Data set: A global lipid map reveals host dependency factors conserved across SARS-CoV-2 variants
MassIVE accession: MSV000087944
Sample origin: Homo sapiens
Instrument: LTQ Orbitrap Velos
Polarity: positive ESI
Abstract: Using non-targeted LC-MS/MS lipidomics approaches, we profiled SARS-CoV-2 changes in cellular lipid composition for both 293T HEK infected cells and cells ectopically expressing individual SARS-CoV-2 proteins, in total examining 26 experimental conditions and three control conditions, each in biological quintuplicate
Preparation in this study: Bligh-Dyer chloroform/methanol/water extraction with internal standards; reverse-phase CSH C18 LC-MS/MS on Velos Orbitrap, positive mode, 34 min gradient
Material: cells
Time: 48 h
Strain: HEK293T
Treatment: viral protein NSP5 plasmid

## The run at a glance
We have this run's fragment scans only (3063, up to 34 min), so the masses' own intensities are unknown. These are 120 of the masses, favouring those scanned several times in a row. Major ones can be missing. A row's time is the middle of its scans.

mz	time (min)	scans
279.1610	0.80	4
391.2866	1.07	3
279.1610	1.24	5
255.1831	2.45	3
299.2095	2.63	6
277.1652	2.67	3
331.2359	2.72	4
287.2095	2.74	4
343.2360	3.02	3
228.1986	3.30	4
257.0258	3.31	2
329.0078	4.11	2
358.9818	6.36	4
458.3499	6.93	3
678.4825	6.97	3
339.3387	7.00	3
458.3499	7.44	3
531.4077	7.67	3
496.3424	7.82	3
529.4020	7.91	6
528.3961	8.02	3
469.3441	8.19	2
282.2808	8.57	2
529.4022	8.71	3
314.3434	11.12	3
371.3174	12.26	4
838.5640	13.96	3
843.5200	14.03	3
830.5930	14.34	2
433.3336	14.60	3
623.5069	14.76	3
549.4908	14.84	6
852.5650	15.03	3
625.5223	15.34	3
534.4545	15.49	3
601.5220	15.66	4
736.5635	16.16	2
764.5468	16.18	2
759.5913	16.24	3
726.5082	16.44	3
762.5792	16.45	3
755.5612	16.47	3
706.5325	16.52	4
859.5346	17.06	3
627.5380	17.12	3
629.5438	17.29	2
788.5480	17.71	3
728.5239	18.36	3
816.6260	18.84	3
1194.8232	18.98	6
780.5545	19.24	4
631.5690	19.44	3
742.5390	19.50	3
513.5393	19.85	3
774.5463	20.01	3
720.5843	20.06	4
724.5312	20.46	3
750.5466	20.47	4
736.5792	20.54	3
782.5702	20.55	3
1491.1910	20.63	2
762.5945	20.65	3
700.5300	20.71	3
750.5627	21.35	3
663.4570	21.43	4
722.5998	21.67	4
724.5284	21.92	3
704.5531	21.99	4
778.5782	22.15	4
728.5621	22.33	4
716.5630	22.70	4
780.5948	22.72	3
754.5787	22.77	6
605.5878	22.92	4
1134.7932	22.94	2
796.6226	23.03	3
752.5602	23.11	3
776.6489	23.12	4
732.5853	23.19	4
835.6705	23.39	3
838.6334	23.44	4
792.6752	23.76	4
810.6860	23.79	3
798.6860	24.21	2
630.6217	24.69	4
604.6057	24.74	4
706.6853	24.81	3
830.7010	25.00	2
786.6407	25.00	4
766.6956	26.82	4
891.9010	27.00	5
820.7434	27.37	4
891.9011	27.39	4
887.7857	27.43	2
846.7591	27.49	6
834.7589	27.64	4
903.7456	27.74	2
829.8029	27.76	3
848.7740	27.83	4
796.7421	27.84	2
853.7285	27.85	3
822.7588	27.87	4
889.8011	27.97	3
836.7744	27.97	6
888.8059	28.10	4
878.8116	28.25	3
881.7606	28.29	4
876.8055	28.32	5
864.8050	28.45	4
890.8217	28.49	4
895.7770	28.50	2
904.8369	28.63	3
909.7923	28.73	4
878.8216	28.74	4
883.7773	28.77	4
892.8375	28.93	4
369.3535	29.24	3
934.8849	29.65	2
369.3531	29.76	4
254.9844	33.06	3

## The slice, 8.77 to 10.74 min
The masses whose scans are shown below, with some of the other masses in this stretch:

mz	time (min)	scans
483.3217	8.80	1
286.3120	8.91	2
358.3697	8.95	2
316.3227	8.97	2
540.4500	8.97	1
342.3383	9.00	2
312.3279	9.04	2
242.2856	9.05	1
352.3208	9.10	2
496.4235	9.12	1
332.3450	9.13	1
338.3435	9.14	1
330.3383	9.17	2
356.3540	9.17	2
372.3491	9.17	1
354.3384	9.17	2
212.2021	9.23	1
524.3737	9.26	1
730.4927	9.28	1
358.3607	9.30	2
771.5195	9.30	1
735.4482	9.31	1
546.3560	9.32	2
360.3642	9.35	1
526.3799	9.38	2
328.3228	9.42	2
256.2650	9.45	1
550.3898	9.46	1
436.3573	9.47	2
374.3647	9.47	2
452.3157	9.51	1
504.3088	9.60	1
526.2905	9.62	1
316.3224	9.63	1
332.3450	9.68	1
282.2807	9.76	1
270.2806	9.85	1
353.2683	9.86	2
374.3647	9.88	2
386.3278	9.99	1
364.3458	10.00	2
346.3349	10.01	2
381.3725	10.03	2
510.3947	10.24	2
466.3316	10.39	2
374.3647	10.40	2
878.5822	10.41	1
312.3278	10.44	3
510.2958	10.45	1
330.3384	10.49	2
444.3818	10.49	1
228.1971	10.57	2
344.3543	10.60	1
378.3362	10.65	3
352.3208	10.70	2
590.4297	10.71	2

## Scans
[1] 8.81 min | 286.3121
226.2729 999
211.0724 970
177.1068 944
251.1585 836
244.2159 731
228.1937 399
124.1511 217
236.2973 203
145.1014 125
Ion formula probably C18H40NO+. A better scan would help confirm this. Some main peaks are unassigned, so the spectrum may be mixed.

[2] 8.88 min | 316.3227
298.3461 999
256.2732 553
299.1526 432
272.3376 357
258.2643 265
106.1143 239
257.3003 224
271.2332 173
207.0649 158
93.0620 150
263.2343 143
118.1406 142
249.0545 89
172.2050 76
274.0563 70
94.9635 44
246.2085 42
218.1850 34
Ion formula probably C19H42NO2+. Some main peaks are unassigned, so the spectrum may be mixed.

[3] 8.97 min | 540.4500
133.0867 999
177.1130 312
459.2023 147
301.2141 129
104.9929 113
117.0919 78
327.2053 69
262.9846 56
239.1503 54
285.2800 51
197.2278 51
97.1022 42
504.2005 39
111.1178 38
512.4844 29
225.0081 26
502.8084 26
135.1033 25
Tentatively CCCCCCCCCCCCCCOCCOCCOCCOCCOCCOCCOCCO or a related isomer (C28H58O8, [M+NH4]+). Likely class: Organooxygen compounds.
Peaks: 97.1022 C7H13+; 117.0919 C6H13O2+; 197.2278 C14H29+; 239.1503 C10H23O6+; 285.2800 C18H37O2+

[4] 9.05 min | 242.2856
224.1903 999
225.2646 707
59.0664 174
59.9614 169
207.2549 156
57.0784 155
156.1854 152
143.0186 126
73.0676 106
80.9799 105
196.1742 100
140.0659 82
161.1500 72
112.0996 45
Ion formula probably C16H36N+. Some main peaks are unassigned, so the spectrum may be mixed.

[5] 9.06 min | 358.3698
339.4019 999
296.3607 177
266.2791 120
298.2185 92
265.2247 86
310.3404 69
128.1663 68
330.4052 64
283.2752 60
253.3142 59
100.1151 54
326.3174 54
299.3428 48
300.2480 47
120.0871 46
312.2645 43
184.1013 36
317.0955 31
Ion formula probably C22H48NO2+.

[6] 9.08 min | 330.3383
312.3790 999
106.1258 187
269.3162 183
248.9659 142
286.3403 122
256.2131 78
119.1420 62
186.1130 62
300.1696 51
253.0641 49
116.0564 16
Ion formula probably C20H44NO2+. Some main peaks are unassigned, so the spectrum may be mixed.

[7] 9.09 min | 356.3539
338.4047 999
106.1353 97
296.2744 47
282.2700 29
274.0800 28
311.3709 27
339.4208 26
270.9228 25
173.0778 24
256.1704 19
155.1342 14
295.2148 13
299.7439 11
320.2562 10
The ion is C22H46NO2+. Some main peaks are unassigned, so the spectrum may be mixed.

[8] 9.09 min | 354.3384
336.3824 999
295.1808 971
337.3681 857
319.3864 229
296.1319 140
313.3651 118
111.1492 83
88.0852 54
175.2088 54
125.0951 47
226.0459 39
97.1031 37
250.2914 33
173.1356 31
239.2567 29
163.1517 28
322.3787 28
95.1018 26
Ion formula probably C22H44NO2+. A better scan would help confirm this. Some main peaks are unassigned, so the spectrum may be mixed.

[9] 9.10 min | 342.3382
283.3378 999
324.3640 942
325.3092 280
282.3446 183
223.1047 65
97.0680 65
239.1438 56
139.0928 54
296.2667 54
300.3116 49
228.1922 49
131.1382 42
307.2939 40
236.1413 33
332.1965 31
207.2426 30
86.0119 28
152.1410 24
The ion is C21H44NO2+.

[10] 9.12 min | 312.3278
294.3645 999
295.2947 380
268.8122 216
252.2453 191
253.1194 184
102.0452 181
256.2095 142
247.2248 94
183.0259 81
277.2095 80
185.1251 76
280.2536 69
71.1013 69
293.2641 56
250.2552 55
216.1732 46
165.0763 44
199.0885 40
Ion formula probably C20H42NO+. Some main peaks are unassigned, so the spectrum may be mixed.

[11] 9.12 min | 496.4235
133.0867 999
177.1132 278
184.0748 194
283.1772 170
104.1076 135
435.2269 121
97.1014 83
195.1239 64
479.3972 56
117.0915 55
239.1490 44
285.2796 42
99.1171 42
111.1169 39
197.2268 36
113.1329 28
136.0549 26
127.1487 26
Ion C26H58NO7+, likely [M+NH4]+ of C26H54O7; structure open.
Peaks: 97.1014 C7H13+; 99.1171 C7H15+; 117.0915 C6H13O2+; 195.1239 C8H19O5+; 283.1772 C12H27O7+; 479.3972 C26H55O7+
Possible structures for C26H54O7 [M+NH4]+ (probability): 3,6,9,12,15,18-Hexaoxadotriacontan-1-ol, CCCCCCCCCCCCCCOCCOCCOCCOCCOCCOCCO (0.40); CCCCCCCCCCCCC(C)OCCOCCOCCOCCOCCOCCO (in silico) (0.07); other (0.53)

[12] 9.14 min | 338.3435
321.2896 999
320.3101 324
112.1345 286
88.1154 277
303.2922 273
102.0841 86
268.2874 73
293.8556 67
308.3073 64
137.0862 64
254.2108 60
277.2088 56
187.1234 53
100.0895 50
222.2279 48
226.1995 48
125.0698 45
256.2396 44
Ion formula probably C22H44NO+. A better scan would help confirm this. Some main peaks are unassigned, so the spectrum may be mixed.

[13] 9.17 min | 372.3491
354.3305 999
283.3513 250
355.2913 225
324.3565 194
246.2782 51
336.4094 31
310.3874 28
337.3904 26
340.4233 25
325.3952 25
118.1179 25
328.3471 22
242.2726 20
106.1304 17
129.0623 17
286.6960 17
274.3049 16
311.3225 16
Ion formula probably C22H46NO3+. Some main peaks are unassigned, so the spectrum may be mixed.

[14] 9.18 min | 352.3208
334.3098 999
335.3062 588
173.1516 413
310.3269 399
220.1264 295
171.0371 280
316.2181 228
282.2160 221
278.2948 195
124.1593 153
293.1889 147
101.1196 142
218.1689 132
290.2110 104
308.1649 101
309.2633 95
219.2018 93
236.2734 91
The ion is C20H43NNaO2+. This ion alone may not settle the call. Some main peaks are unassigned, so the spectrum may be mixed.

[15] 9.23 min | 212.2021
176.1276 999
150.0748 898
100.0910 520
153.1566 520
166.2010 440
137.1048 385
Ion formula probably C13H26NO+. Some main peaks are unassigned, so the spectrum may be mixed.

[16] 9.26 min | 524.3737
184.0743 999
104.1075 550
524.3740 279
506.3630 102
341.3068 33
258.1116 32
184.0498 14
[M+H]+ of LPC 18:0, C26H54NO7P (rule-based lipid annotation).
Peaks: 104.1075 C5H14NO+; 184.0743 C5H15NO4P+; 506.3630 C26H53NO6P+; 524.3740 C26H55NO7P+ precursor

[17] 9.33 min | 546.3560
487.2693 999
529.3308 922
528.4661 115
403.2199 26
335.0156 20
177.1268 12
Elutes with scan 16, and the two masses fit one molecule, C26H54NO7P, as [M+H]+ there and [M+Na]+ here. That would make the ion C26H54NNaO7P+.

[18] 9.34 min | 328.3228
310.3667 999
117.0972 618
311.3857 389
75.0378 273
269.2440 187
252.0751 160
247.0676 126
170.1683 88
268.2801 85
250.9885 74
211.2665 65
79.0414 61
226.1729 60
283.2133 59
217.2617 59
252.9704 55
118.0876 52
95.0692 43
Ion formula probably C20H42NO2+. Some main peaks are unassigned, so the spectrum may be mixed.

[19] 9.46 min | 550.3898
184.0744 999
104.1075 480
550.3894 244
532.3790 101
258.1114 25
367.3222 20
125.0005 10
[M+H]+ of LPC 20:1, C28H56NO7P (rule-based lipid annotation). Double-bond position and branching are not determined.
Peaks: 104.1075 C5H14NO+; 184.0744 C5H15NO4P+; 532.3790 C28H55NO6P+; 550.3894 C28H57NO7P+ precursor

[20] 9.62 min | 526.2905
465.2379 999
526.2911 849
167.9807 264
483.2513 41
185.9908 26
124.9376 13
Formula only (level 4): C24H49NO5P2S, [M+H]+.
Peaks: 465.2379 C22H43O4P2S+; 526.2911 C24H50NO5P2S+ precursor

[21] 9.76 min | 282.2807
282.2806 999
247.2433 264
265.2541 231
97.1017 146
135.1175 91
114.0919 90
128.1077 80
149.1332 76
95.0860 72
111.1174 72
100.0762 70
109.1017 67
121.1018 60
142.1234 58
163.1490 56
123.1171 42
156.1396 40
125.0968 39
Lipid FA 18:1 amide (C18H35NO, [M+H]+), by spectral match. Compound class: fatty acid amide.
Peaks: 95.0860 C7H11+; 97.1017 C7H13+; 100.0762 C5H10NO+; 109.1017 C8H13+; 111.1174 C8H15+; 114.0919 C6H12NO+; 121.1018 C9H13+; 123.1171 C9H15+; 125.0968 C8H13O+; 128.1077 C7H14NO+; 135.1175 C10H15+; 142.1234 C8H16NO+; 149.1332 C11H17+; 156.1396 C9H18NO+; 247.2433 C18H31+; 265.2541 C18H33O+; 282.2806 C18H36NO+ precursor

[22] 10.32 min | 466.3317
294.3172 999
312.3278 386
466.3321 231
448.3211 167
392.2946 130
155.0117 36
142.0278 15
Ion C23H49NO6P+, likely [M+H]+ of C23H48NO6P; structure open.
Peaks: 294.3172 C20H40N+; 312.3278 C20H42NO+; 392.2946 C20H43NO4P+; 448.3211 C23H47NO5P+; 466.3321 C23H49NO6P+ precursor

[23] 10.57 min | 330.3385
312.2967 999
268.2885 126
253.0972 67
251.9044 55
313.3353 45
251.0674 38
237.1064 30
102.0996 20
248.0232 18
Ion formula probably C20H44NO2+. Some main peaks are unassigned, so the spectrum may be mixed.

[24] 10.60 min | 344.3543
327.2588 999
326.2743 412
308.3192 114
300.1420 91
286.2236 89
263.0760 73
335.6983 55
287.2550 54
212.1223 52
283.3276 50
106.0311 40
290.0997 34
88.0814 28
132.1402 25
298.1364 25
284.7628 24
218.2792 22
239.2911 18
Ion formula probably C21H46NO2+. A better scan would help confirm this. Some main peaks are unassigned, so the spectrum may be mixed.

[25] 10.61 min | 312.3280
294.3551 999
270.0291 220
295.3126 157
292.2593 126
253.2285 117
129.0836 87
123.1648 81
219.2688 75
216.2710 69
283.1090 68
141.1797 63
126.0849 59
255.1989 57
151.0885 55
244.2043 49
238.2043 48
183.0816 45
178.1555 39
Ion formula probably C20H42NO+. A better scan would help confirm this. Some main peaks are unassigned, so the spectrum may be mixed.

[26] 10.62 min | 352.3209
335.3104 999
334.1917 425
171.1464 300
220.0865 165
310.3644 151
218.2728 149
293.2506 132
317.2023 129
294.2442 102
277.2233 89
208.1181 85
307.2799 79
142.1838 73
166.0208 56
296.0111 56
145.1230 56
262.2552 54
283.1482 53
Ion formula probably C20H43NNaO2+. This ion alone may not settle the call. Some main peaks are unassigned, so the spectrum may be mixed.

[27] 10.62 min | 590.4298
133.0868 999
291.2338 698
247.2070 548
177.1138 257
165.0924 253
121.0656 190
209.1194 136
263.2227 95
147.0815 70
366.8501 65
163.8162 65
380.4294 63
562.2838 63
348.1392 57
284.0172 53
Tentatively CCCCCCCCCc1ccc(OCCOCCOCCOCCOCCOCCOCCOCCO)cc1 or a related isomer (C31H56O9, [M+NH4]+).
Peaks: 121.0656 C8H9O+; 147.0815 C10H11O+; 165.0924 C10H13O2+; 209.1194 C12H17O3+; 247.2070 C17H27O+; 263.2227 C14H31O4+; 291.2338 C19H31O2+
Possible structures for C31H56O9 [M+NH4]+ (probability): CCCCCCCCCc1ccc(OCCOCCOCCOCCOCCOCCOCCOCCO)cc1 (0.34); CCC(C)CCC(CC)c1ccc(OCCOCCOCCOCCOCCOCCOCCOCCO)cc1 (0.04); CCCCCCC(C)(C)c1ccc(OCCOCCOCCOCCOCCOCCOCCOCCO)cc1 (0.04); CCCCC(CCCC)c1ccc(OCCOCCOCCOCCOCCOCCOCCOCCO)cc1 (0.03); other (0.55)

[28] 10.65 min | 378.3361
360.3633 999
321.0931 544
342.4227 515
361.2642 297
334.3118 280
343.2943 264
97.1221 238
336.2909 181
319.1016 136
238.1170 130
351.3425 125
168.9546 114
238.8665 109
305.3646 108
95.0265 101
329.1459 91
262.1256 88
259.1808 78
The ion is C22H45NNaO2+. This ion alone may not settle the call. Some main peaks are unassigned, so the spectrum may be mixed.

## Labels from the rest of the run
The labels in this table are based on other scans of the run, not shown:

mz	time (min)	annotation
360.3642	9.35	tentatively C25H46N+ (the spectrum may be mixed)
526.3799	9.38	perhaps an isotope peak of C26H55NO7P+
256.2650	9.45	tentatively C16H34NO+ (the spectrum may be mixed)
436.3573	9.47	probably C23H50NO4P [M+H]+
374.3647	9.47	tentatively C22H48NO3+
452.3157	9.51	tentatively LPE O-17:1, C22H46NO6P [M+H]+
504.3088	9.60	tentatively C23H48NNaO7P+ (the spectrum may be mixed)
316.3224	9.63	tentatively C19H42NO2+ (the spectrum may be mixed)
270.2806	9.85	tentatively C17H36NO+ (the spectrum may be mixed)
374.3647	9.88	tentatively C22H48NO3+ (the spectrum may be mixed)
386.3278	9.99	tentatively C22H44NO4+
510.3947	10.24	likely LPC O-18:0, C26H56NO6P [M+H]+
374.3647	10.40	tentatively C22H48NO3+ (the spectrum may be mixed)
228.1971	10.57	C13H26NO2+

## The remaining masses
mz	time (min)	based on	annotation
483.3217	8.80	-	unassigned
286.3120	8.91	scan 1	tentatively C18H40NO+ (the spectrum may be mixed)
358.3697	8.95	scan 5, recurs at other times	tentatively C22H48NO2+ (perhaps background, or a peak's tail)
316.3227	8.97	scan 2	tentatively C19H42NO2+ (the spectrum may be mixed)
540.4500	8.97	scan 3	tentatively CCCCCCCCCCCCCCOCCOCCOCCOCCOCCOCCOCCO or an isomer, C28H58O8 [M+NH4]+, usually a lab contaminant
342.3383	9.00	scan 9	probably C21H44NO2+
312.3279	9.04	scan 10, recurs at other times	tentatively C20H42NO+ (the spectrum may be mixed) (perhaps background, or a peak's tail)
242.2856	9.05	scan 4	tentatively C16H36N+ (the spectrum may be mixed)
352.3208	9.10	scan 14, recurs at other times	probably C20H43NNaO2+ (the spectrum may be mixed) (perhaps background, or a peak's tail)
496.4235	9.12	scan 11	probably C26H54O7 [M+NH4]+
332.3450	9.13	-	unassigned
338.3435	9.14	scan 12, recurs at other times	tentatively C22H44NO+ (the spectrum may be mixed) (perhaps background, or a peak's tail)
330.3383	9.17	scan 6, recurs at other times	tentatively C20H44NO2+ (the spectrum may be mixed) (perhaps background, or a peak's tail)
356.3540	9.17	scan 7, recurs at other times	probably C22H46NO2+ (the spectrum may be mixed) (perhaps background, or a peak's tail)
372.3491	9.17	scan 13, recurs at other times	tentatively C22H46NO3+ (the spectrum may be mixed) (perhaps background, or a peak's tail)
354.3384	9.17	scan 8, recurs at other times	tentatively C22H44NO2+ (the spectrum may be mixed) (perhaps background, or a peak's tail)
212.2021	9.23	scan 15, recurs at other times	tentatively C13H26NO+ (the spectrum may be mixed) (perhaps background, or a peak's tail)
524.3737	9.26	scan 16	LPC 18:0, C26H54NO7P [M+H]+
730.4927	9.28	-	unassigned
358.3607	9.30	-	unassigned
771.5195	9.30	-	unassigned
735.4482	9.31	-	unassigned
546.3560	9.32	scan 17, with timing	probably [M+Na]+ of the molecule that gives 524.3737 (LPC 18:0)
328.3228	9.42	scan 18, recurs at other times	tentatively C20H42NO2+ (the spectrum may be mixed) (perhaps background, or a peak's tail)
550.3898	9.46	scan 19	LPC 20:1, C28H56NO7P [M+H]+
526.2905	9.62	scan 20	probably C24H49NO5P2S [M+H]+
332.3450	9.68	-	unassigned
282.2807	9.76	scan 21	putatively FA 18:1 amide, C18H35NO [M+H]+, usually a lab contaminant
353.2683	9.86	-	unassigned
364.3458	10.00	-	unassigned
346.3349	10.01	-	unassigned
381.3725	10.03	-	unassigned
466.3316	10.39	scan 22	probably C23H48NO6P [M+H]+
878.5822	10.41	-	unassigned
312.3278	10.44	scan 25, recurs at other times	tentatively C20H42NO+ (the spectrum may be mixed) (perhaps background, or a peak's tail)
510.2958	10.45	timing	probably [M+2Na-H]+ of the molecule that gives 466.3316 (C23H48NO6P)
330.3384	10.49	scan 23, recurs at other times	tentatively C20H44NO2+ (the spectrum may be mixed) (perhaps background, or a peak's tail)
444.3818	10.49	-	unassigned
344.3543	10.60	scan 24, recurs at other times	tentatively C21H46NO2+ (the spectrum may be mixed) (perhaps background, or a peak's tail)
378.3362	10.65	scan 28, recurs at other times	probably C22H45NNaO2+ (the spectrum may be mixed) (perhaps background, or a peak's tail)
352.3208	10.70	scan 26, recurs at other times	tentatively C20H43NNaO2+ (the spectrum may be mixed) (perhaps background, or a peak's tail)
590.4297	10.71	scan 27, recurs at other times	tentatively CCCCCCCCCc1ccc(OCCOCCOCCOCCOCCOCCOCCOCCO)cc1 or an isomer, C31H56O9 [M+NH4]+, usually a lab contaminant (perhaps background, or a peak's tail)

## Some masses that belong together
- At 9.26 min, 2 masses probably come from one molecule, LPC 18:0 (C26H54NO7P): 524.3737 [M+H]+ and 546.3560 [M+Na]+.
- At 10.39 min, 2 masses probably come from one molecule, C23H48NO6P: 466.3316 [M+H]+ and 510.2958 [M+2Na-H]+.